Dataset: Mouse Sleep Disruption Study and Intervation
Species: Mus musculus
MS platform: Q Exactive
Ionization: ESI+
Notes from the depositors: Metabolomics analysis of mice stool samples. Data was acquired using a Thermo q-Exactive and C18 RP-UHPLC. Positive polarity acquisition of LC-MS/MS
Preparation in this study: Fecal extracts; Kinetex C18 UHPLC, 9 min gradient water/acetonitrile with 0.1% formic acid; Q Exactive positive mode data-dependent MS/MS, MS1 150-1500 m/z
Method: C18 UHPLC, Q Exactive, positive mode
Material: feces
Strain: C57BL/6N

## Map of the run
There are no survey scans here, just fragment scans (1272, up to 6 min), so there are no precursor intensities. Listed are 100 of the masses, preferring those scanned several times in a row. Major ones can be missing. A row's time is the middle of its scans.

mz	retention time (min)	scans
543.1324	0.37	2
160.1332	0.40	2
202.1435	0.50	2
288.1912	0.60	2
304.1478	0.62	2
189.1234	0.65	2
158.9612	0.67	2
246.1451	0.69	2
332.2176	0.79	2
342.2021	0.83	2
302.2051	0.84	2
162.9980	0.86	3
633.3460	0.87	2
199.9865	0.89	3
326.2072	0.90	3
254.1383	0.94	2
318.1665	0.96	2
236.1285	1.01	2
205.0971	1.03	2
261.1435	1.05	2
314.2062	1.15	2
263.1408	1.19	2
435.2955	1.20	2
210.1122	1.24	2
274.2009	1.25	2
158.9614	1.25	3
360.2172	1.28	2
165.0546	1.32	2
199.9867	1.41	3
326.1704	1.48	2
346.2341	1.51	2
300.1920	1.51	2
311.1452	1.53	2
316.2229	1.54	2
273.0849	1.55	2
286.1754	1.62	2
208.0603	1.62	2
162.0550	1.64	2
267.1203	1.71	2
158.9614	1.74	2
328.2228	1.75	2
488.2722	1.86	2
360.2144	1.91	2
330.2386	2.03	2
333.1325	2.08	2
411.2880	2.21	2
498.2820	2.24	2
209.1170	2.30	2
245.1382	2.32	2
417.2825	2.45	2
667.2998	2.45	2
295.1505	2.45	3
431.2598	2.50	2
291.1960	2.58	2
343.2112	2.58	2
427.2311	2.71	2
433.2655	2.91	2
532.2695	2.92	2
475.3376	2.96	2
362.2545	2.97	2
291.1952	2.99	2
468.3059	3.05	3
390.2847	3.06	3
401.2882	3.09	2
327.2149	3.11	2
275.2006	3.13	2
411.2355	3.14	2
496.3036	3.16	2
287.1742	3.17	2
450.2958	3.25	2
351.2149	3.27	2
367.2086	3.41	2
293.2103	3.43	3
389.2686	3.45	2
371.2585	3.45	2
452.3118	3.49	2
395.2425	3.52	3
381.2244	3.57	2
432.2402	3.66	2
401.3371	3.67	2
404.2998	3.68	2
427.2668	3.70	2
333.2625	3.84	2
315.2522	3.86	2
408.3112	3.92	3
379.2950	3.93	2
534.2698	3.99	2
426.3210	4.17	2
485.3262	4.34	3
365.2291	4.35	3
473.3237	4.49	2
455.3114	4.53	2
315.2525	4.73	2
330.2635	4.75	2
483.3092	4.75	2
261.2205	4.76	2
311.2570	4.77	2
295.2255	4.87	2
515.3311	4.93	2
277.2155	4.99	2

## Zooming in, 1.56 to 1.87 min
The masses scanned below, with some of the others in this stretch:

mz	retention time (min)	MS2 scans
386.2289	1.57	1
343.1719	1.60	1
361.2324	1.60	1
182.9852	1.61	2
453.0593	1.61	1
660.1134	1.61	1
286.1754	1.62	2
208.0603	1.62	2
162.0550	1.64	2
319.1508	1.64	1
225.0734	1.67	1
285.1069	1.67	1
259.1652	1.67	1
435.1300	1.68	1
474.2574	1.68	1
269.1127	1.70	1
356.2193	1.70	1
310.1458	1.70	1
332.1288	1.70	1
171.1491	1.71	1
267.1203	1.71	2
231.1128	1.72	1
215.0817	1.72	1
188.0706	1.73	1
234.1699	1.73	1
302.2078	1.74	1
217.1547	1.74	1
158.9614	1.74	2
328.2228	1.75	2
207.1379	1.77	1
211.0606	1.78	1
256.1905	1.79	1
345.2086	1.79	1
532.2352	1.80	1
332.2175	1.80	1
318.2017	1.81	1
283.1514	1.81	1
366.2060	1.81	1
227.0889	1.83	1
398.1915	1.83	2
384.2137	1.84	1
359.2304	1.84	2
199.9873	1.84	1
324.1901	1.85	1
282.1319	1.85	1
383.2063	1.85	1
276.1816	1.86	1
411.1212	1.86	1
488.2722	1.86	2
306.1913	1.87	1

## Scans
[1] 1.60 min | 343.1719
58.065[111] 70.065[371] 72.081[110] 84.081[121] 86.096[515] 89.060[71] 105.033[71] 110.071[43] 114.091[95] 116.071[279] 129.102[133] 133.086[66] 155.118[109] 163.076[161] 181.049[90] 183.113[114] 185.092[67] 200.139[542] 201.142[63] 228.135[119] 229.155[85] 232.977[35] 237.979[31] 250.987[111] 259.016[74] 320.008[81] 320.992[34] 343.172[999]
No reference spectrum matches. Formula: undetermined. Fragments with one fitting formula: 116.071 C5H10NO2+, 89.060 C4H9O2+, 86.096 C5H12N+, 84.081 C5H10N+, 72.081 C4H10N+, 70.065 C4H8N+, 58.065 C3H8N+. Often a marker: 86.096 (leucine or isoleucine immonium), 84.081 (lysine or pipecolate immonium), 70.065 (proline immonium); isomers are possible.

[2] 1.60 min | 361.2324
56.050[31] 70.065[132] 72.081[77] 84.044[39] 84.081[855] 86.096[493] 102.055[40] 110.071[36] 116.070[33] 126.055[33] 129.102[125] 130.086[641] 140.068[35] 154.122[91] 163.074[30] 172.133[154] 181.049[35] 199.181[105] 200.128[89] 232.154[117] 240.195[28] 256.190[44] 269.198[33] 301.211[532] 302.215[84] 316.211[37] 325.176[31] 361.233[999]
Likely formula C17H32N2O6 ([M+H]+, ion C17H33N2O6+). Confidence 0.91.
Fragment ions:
m/z 361.233 C17H33N2O6+ precursor
m/z 316.211 C16H30NO5+ (loss of CH3NO)
m/z 301.211 C15H29N2O4+ (loss of C2H4O2)
m/z 256.190 C14H26NO3+
m/z 232.154 C11H22NO4+
m/z 200.128 C10H18NO3+
m/z 199.181 C11H23N2O+
m/z 181.049 C9H9O4+
m/z 172.133 C9H18NO2+
m/z 154.122 C9H16NO+
m/z 130.086 C6H12NO2+
m/z 129.102 C6H13N2O+
m/z 102.055 C4H8NO2+
m/z 86.096 C5H12N+
m/z 84.081 C5H10N+
m/z 84.044 C4H6NO+
m/z 72.081 C4H10N+
m/z 70.065 C4H8N+

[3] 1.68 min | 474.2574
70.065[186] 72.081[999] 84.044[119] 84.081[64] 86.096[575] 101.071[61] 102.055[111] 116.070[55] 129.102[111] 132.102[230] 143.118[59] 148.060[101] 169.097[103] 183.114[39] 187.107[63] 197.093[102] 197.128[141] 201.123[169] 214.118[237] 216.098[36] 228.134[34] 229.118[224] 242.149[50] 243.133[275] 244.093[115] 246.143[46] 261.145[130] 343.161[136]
Tentative composition C20H36N5O8+. Confidence 0.51.
Fragment ions:
m/z 343.161 C14H23N4O6+
m/z 261.145 C11H21N2O5+
m/z 246.143 C10H20N3O4+
m/z 244.093 C9H14N3O5+
m/z 243.133 C11H19N2O4+
m/z 242.149 C11H20N3O3+
m/z 229.118 C10H17N2O4+
m/z 214.118 C9H16N3O3+
m/z 201.123 C9H17N2O3+
m/z 197.128 C10H17N2O2+
m/z 197.093 C9H13N2O3+
m/z 187.107 C8H15N2O3+
m/z 169.097 C8H13N2O2+
m/z 148.060 C5H10NO4+
m/z 143.118 C7H15N2O+
m/z 132.102 C6H14NO2+
m/z 129.102 C6H13N2O+
m/z 116.070 C5H10NO2+
m/z 102.055 C4H8NO2+
m/z 101.071 C4H9N2O+
m/z 86.096 C5H12N+
m/z 84.081 C5H10N+
m/z 84.044 C4H6NO+
m/z 72.081 C4H10N+
m/z 70.065 C4H8N+

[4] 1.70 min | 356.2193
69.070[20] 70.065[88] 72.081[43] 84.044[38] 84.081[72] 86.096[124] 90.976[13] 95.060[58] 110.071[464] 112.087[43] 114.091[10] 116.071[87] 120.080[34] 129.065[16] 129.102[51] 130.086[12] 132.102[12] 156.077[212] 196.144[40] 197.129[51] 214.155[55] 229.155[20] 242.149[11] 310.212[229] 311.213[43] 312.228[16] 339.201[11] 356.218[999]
Likely formula C17H29N3O5 ([M+H]+, ion C17H30N3O5+). Confidence 0.81.
Fragment ions:
m/z 356.218 C17H30N3O5+ precursor
m/z 310.212 C16H28N3O3+ (loss of CH2O2)
m/z 229.155 C11H21N2O3+
m/z 214.155 C10H20N3O2+
m/z 197.129 C10H17N2O2+
m/z 196.144 C10H18N3O+
m/z 156.077 C6H10N3O2+
m/z 129.102 C6H13N2O+
m/z 120.080 C8H10N+
m/z 116.071 C5H10NO2+
m/z 112.087 C5H10N3+
m/z 110.071 C5H8N3+
m/z 95.060 C5H7N2+
m/z 86.096 C5H12N+
m/z 84.081 C5H10N+
m/z 84.044 C4H6NO+
m/z 72.081 C4H10N+
m/z 70.065 C4H8N+
m/z 69.070 C5H9+

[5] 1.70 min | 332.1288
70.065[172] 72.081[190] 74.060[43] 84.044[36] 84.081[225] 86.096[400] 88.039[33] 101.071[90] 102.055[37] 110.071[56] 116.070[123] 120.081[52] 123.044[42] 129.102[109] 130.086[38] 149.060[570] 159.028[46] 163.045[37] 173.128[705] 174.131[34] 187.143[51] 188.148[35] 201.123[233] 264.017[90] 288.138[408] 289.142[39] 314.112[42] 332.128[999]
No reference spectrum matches. Formula: undetermined. Precursor loses CO2 to 288.138. Fragments with one fitting formula: 120.081 C8H10N+, 116.070 C5H10NO2+, 102.055 C4H8NO2+, 101.071 C4H9N2O+, 86.096 C5H12N+, 84.081 C5H10N+, 84.044 C4H6NO+, 74.060 C3H8NO+, 72.081 C4H10N+, 70.065 C4H8N+. Often a marker: 86.096 (leucine or isoleucine immonium), 84.081 (lysine or pipecolate immonium), 70.065 (proline immonium); isomers are possible.

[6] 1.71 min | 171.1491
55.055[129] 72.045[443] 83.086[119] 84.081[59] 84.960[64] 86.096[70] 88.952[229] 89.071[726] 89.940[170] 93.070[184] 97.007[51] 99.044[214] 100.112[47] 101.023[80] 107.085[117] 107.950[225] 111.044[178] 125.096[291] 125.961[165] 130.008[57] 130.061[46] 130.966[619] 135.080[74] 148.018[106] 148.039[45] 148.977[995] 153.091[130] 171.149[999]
Tentative composition C9H19N2O+. Some main peaks are unassigned, so the spectrum may be mixed.

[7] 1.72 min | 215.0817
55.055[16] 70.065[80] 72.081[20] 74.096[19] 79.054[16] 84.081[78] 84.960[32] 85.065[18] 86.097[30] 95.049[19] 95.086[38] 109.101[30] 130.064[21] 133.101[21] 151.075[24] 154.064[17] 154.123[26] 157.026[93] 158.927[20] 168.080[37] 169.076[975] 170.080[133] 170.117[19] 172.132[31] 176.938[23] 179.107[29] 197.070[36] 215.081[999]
Likely formula C12H10N2O2 ([M+H]+, ion C12H11N2O2+). Confidence 0.84.
Fragment ions:
m/z 215.081 C12H11N2O2+ precursor
m/z 169.076 C11H9N2+ (loss of CH2O2)
Chance of each structure for C12H10N2O2 [M+H]+:
4,9-dihydro-3H-pyrido[3,4-b]indole-3-carboxylic acid, O=C(O)C1Cc2c([nH]c3ccccc23)C=N1 0.48
not listed 0.52

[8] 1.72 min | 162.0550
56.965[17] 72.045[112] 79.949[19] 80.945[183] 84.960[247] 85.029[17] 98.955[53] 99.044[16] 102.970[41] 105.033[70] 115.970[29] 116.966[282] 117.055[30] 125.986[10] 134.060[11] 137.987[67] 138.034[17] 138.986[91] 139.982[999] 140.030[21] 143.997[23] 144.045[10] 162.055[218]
Composition C9H8NO2+; not identified further. Possibly formed in the source. Some main peaks are unassigned, so the spectrum may be mixed.

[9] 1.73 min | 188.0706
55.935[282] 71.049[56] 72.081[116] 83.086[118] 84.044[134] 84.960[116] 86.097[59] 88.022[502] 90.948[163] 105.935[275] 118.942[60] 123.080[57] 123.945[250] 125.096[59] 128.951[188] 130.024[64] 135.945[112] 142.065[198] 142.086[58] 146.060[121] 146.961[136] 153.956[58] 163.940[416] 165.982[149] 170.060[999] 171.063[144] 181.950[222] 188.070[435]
Composition C11H10NO2+; not identified further. Possibly formed in the source. Some main peaks are unassigned, so the spectrum may be mixed.

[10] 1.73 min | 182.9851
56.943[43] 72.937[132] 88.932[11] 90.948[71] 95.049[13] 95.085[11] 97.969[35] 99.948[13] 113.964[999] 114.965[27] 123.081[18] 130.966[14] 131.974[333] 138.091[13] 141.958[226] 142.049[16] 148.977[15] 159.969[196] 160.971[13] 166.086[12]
Reads as inorganic or metal-containing ion. Confidence 0.80.

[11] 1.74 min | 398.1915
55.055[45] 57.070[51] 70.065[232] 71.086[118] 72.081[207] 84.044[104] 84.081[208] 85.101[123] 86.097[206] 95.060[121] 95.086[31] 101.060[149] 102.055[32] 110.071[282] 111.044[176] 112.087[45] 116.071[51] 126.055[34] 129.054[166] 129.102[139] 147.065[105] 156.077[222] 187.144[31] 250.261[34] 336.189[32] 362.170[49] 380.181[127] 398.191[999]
Tentative composition C18H28N3O7+. Confidence 0.54.
Fragment ions:
m/z 398.191 C18H28N3O7+ precursor
m/z 380.181 C18H26N3O6+ (loss of H2O)
m/z 362.170 C18H24N3O5+ (loss of 2 H2O)
m/z 187.144 C9H19N2O2+
m/z 156.077 C6H10N3O2+
m/z 147.065 C6H11O4+
m/z 129.102 C6H13N2O+
m/z 129.054 C6H9O3+
m/z 126.055 C6H8NO2+
m/z 116.071 C5H10NO2+
m/z 112.087 C5H10N3+
m/z 111.044 C6H7O2+
m/z 110.071 C5H8N3+
m/z 102.055 C4H8NO2+
m/z 101.060 C5H9O2+
m/z 95.086 C7H11+
m/z 95.060 C5H7N2+
m/z 86.097 C5H12N+
m/z 85.101 C6H13+
m/z 84.081 C5H10N+
m/z 84.044 C4H6NO+
m/z 72.081 C4H10N+
m/z 71.086 C5H11+
m/z 70.065 C4H8N+
m/z 57.070 C4H9+
m/z 55.055 C4H7+

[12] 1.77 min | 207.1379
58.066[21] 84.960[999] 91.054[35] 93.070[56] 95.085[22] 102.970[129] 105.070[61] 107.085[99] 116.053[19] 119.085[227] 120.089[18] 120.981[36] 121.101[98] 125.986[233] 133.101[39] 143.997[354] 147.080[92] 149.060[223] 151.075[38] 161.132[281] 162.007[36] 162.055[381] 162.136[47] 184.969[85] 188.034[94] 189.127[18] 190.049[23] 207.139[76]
Composition C13H19O2+; not identified further. Some main peaks are unassigned, so the spectrum may be mixed.

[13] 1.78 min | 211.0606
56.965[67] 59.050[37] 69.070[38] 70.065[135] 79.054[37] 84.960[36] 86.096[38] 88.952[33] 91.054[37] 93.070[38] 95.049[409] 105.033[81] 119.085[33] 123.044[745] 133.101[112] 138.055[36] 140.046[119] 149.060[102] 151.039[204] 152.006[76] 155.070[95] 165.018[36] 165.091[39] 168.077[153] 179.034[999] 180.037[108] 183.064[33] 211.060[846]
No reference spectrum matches. Formula: undetermined. Precursor loses CH4O to 179.034, C2H4O2 to 151.039.

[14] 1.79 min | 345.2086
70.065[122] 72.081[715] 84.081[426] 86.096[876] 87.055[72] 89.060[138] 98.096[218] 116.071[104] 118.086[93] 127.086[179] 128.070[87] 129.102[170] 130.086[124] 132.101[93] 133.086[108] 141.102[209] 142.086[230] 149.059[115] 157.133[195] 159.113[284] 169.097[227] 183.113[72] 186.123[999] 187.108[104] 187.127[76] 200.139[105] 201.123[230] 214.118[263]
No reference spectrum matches. Formula: undetermined. Fragments with one fitting formula: 118.086 C5H12NO2+, 116.071 C5H10NO2+, 98.096 C6H12N+, 89.060 C4H9O2+, 87.055 C3H7N2O+, 86.096 C5H12N+, 84.081 C5H10N+, 72.081 C4H10N+, 70.065 C4H8N+. Often a marker: 86.096 (leucine or isoleucine immonium), 84.081 (lysine or pipecolate immonium); isomers are possible.

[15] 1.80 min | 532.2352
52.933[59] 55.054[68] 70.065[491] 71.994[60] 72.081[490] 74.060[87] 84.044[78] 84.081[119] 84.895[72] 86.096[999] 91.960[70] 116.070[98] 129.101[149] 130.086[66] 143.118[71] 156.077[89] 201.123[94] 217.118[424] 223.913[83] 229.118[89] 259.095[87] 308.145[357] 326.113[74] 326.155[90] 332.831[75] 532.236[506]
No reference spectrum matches. Formula: undetermined. Fragments with one fitting formula: 116.070 C5H10NO2+, 86.096 C5H12N+, 84.081 C5H10N+, 84.044 C4H6NO+, 74.060 C3H8NO+, 72.081 C4H10N+, 70.065 C4H8N+, 55.054 C4H7+. Often a marker: 86.096 (leucine or isoleucine immonium), 70.065 (proline immonium); isomers are possible.

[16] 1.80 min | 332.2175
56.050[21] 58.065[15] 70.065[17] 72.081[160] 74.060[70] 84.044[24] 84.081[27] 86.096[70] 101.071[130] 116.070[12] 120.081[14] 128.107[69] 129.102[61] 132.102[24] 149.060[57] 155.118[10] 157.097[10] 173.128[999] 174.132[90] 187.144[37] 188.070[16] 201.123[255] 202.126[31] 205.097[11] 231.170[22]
Likely formula C15H29N3O5 ([M+H]+, ion C15H30N3O5+). Confidence 0.97.
Fragment ions:
m/z 201.123 C9H17N2O3+
m/z 173.128 C8H17N2O2+
m/z 149.060 C9H9O2+
m/z 129.102 C6H13N2O+
m/z 128.107 C7H14NO+
m/z 101.071 C4H9N2O+
m/z 86.096 C5H12N+
m/z 74.060 C3H8NO+
m/z 72.081 C4H10N+
Chance of each structure for C15H29N3O5 [M+H]+:
Thr-Val-Leu, CC(C)CC(NC(=O)C(NC(=O)C(N)C(C)O)C(C)C)C(=O)O 0.20
Thr-Val-Ile, CCC(C)C(NC(=O)C(NC(=O)C(N)C(C)O)C(C)C)C(=O)O 0.14
not listed 0.66

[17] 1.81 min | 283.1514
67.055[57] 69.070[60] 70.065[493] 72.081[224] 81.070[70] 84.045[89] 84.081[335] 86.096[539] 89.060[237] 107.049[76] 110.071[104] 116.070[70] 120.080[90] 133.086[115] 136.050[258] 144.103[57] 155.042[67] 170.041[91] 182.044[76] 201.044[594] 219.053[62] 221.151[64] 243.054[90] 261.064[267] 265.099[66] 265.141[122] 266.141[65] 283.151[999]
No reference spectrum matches. Formula: undetermined. Precursor loses H2O to 265.141. Fragments with one fitting formula: 144.103 C7H14NO2+, 120.080 C8H10N+, 116.070 C5H10NO2+, 89.060 C4H9O2+, 86.096 C5H12N+, 84.081 C5H10N+, 84.045 C4H6NO+, 81.070 C6H9+, 72.081 C4H10N+, 70.065 C4H8N+, 69.070 C5H9+, 67.055 C5H7+. Often a marker: 120.080 (phenylalanine immonium), 89.060 (polyethylene glycol unit), 86.096 (leucine or isoleucine immonium); isomers are possible.

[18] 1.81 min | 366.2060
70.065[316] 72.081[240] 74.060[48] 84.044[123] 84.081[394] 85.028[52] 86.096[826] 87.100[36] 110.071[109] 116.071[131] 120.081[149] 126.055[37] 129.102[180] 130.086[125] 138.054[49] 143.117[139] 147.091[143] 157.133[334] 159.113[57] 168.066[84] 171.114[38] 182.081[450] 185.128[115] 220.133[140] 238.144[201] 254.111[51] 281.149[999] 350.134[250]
Tentative composition C15H32N3O5S+. This ion alone may not settle the call. Confidence 0.72.
Fragment ions:
m/z 238.144 C13H20NO3+
m/z 220.133 C13H18NO2+
m/z 185.128 C9H17N2O2+
m/z 182.081 C9H12NO3+
m/z 168.066 C8H10NO3+
m/z 159.113 C7H15N2O2+
m/z 157.133 C8H17N2O+
m/z 147.091 C9H11N2+
m/z 143.117 C7H15N2O+
m/z 138.054 C7H8NO2+
m/z 130.086 C6H12NO2+
m/z 129.102 C6H13N2O+
m/z 120.081 C8H10N+
m/z 116.071 C5H10NO2+
m/z 110.071 C5H8N3+
m/z 86.096 C5H12N+
m/z 85.028 C4H5O2+
m/z 84.081 C5H10N+
m/z 84.044 C4H6NO+
m/z 74.060 C3H8NO+
m/z 72.081 C4H10N+
m/z 70.065 C4H8N+

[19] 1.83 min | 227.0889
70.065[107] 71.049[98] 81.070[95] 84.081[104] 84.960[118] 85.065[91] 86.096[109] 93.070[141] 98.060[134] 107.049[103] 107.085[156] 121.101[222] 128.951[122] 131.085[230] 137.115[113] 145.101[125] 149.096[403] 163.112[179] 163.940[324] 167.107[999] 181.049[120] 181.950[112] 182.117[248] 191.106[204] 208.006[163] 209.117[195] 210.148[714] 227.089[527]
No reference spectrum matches. Formula: undetermined. Fragments with one fitting formula: 84.081 C5H10N+, 81.070 C6H9+, 70.065 C4H8N+.

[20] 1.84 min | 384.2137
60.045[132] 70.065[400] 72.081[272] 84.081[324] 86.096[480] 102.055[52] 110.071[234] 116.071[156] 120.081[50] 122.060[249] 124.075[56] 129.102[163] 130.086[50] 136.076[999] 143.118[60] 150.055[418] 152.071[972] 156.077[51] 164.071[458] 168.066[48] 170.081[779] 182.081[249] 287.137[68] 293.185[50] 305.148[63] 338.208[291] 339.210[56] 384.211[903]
Tentative composition C18H30N3O6+. This ion alone may not settle the call. Confidence 0.77.
Fragment ions:
m/z 384.211 C18H30N3O6+ precursor
m/z 338.208 C17H28N3O4+ (loss of CH2O2)
m/z 305.148 C16H21N2O4+
m/z 293.185 C16H25N2O3+ (loss of C2H5NO3)
m/z 182.081 C9H12NO3+
m/z 170.081 C8H12NO3+
m/z 168.066 C8H10NO3+
m/z 164.071 C9H10NO2+
m/z 156.077 C6H10N3O2+
m/z 152.071 C8H10NO2+
m/z 150.055 C8H8NO2+
m/z 143.118 C7H15N2O+
m/z 136.076 C8H10NO+
m/z 130.086 C6H12NO2+
m/z 129.102 C6H13N2O+
m/z 124.075 C7H10NO+
m/z 122.060 C7H8NO+
m/z 120.081 C8H10N+
m/z 116.071 C5H10NO2+
m/z 110.071 C5H8N3+
m/z 102.055 C4H8NO2+
m/z 86.096 C5H12N+
m/z 84.081 C5H10N+
m/z 72.081 C4H10N+
m/z 70.065 C4H8N+
m/z 60.045 C2H6NO+

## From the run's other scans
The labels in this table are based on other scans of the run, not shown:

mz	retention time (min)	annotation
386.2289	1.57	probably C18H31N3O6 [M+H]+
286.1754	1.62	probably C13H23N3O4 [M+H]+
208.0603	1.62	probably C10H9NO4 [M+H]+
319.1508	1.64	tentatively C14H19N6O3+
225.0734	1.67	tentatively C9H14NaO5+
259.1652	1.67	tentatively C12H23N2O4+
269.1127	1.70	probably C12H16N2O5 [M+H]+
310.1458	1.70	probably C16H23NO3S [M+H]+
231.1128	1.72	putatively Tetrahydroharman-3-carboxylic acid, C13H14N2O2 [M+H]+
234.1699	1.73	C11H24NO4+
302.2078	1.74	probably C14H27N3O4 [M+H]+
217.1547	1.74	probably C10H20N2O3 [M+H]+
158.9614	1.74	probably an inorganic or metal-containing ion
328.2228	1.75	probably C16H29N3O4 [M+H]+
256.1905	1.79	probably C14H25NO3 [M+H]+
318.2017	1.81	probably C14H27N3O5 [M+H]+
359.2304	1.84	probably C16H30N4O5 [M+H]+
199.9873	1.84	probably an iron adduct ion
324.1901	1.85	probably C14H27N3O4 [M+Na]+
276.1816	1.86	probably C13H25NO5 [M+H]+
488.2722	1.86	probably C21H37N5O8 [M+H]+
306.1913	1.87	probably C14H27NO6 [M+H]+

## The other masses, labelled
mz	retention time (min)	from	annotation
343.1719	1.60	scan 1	unlabelled
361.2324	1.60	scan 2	probably C17H32N2O6 [M+H]+
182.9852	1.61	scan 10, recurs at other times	probably an inorganic or metal-containing ion (perhaps background, or a peak's tail)
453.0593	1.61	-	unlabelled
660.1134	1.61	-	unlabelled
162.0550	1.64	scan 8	probably C9H8NO2+ (the spectrum may be mixed)
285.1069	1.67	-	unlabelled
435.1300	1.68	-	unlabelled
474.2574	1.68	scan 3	tentatively C20H36N5O8+
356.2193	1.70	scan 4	probably C17H29N3O5 [M+H]+
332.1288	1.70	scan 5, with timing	probably [M+Na]+ of the molecule that gives 310.1458 (C16H23NO3S)
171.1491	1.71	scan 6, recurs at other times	tentatively C9H19N2O+ (the spectrum may be mixed) (perhaps background, or a peak's tail)
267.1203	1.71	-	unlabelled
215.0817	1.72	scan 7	probably C12H10N2O2 [M+H]+
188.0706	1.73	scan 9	probably C11H10NO2+ (the spectrum may be mixed)
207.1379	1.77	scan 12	probably C13H19O2+ (the spectrum may be mixed)
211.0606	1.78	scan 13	unlabelled
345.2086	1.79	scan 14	unlabelled
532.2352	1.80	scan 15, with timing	probably [M+2Na-H]+ of the molecule that gives 488.2722 (C21H37N5O8)
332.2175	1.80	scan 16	probably C15H29N3O5 [M+H]+
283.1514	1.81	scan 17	unlabelled
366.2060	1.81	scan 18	tentatively C15H32N3O5S+
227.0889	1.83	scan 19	unlabelled
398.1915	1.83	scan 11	tentatively C18H28N3O7+
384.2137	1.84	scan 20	tentatively C18H30N3O6+
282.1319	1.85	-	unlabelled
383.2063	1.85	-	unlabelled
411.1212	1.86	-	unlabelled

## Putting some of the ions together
- At 1.70 min, 2 masses probably come from one molecule, C16H23NO3S: 310.1458 [M+H]+ and 332.1288 [M+Na]+.
- At 1.86 min, 2 masses probably come from one molecule, C21H37N5O8: 488.2722 [M+H]+ and 532.2352 [M+2Na-H]+.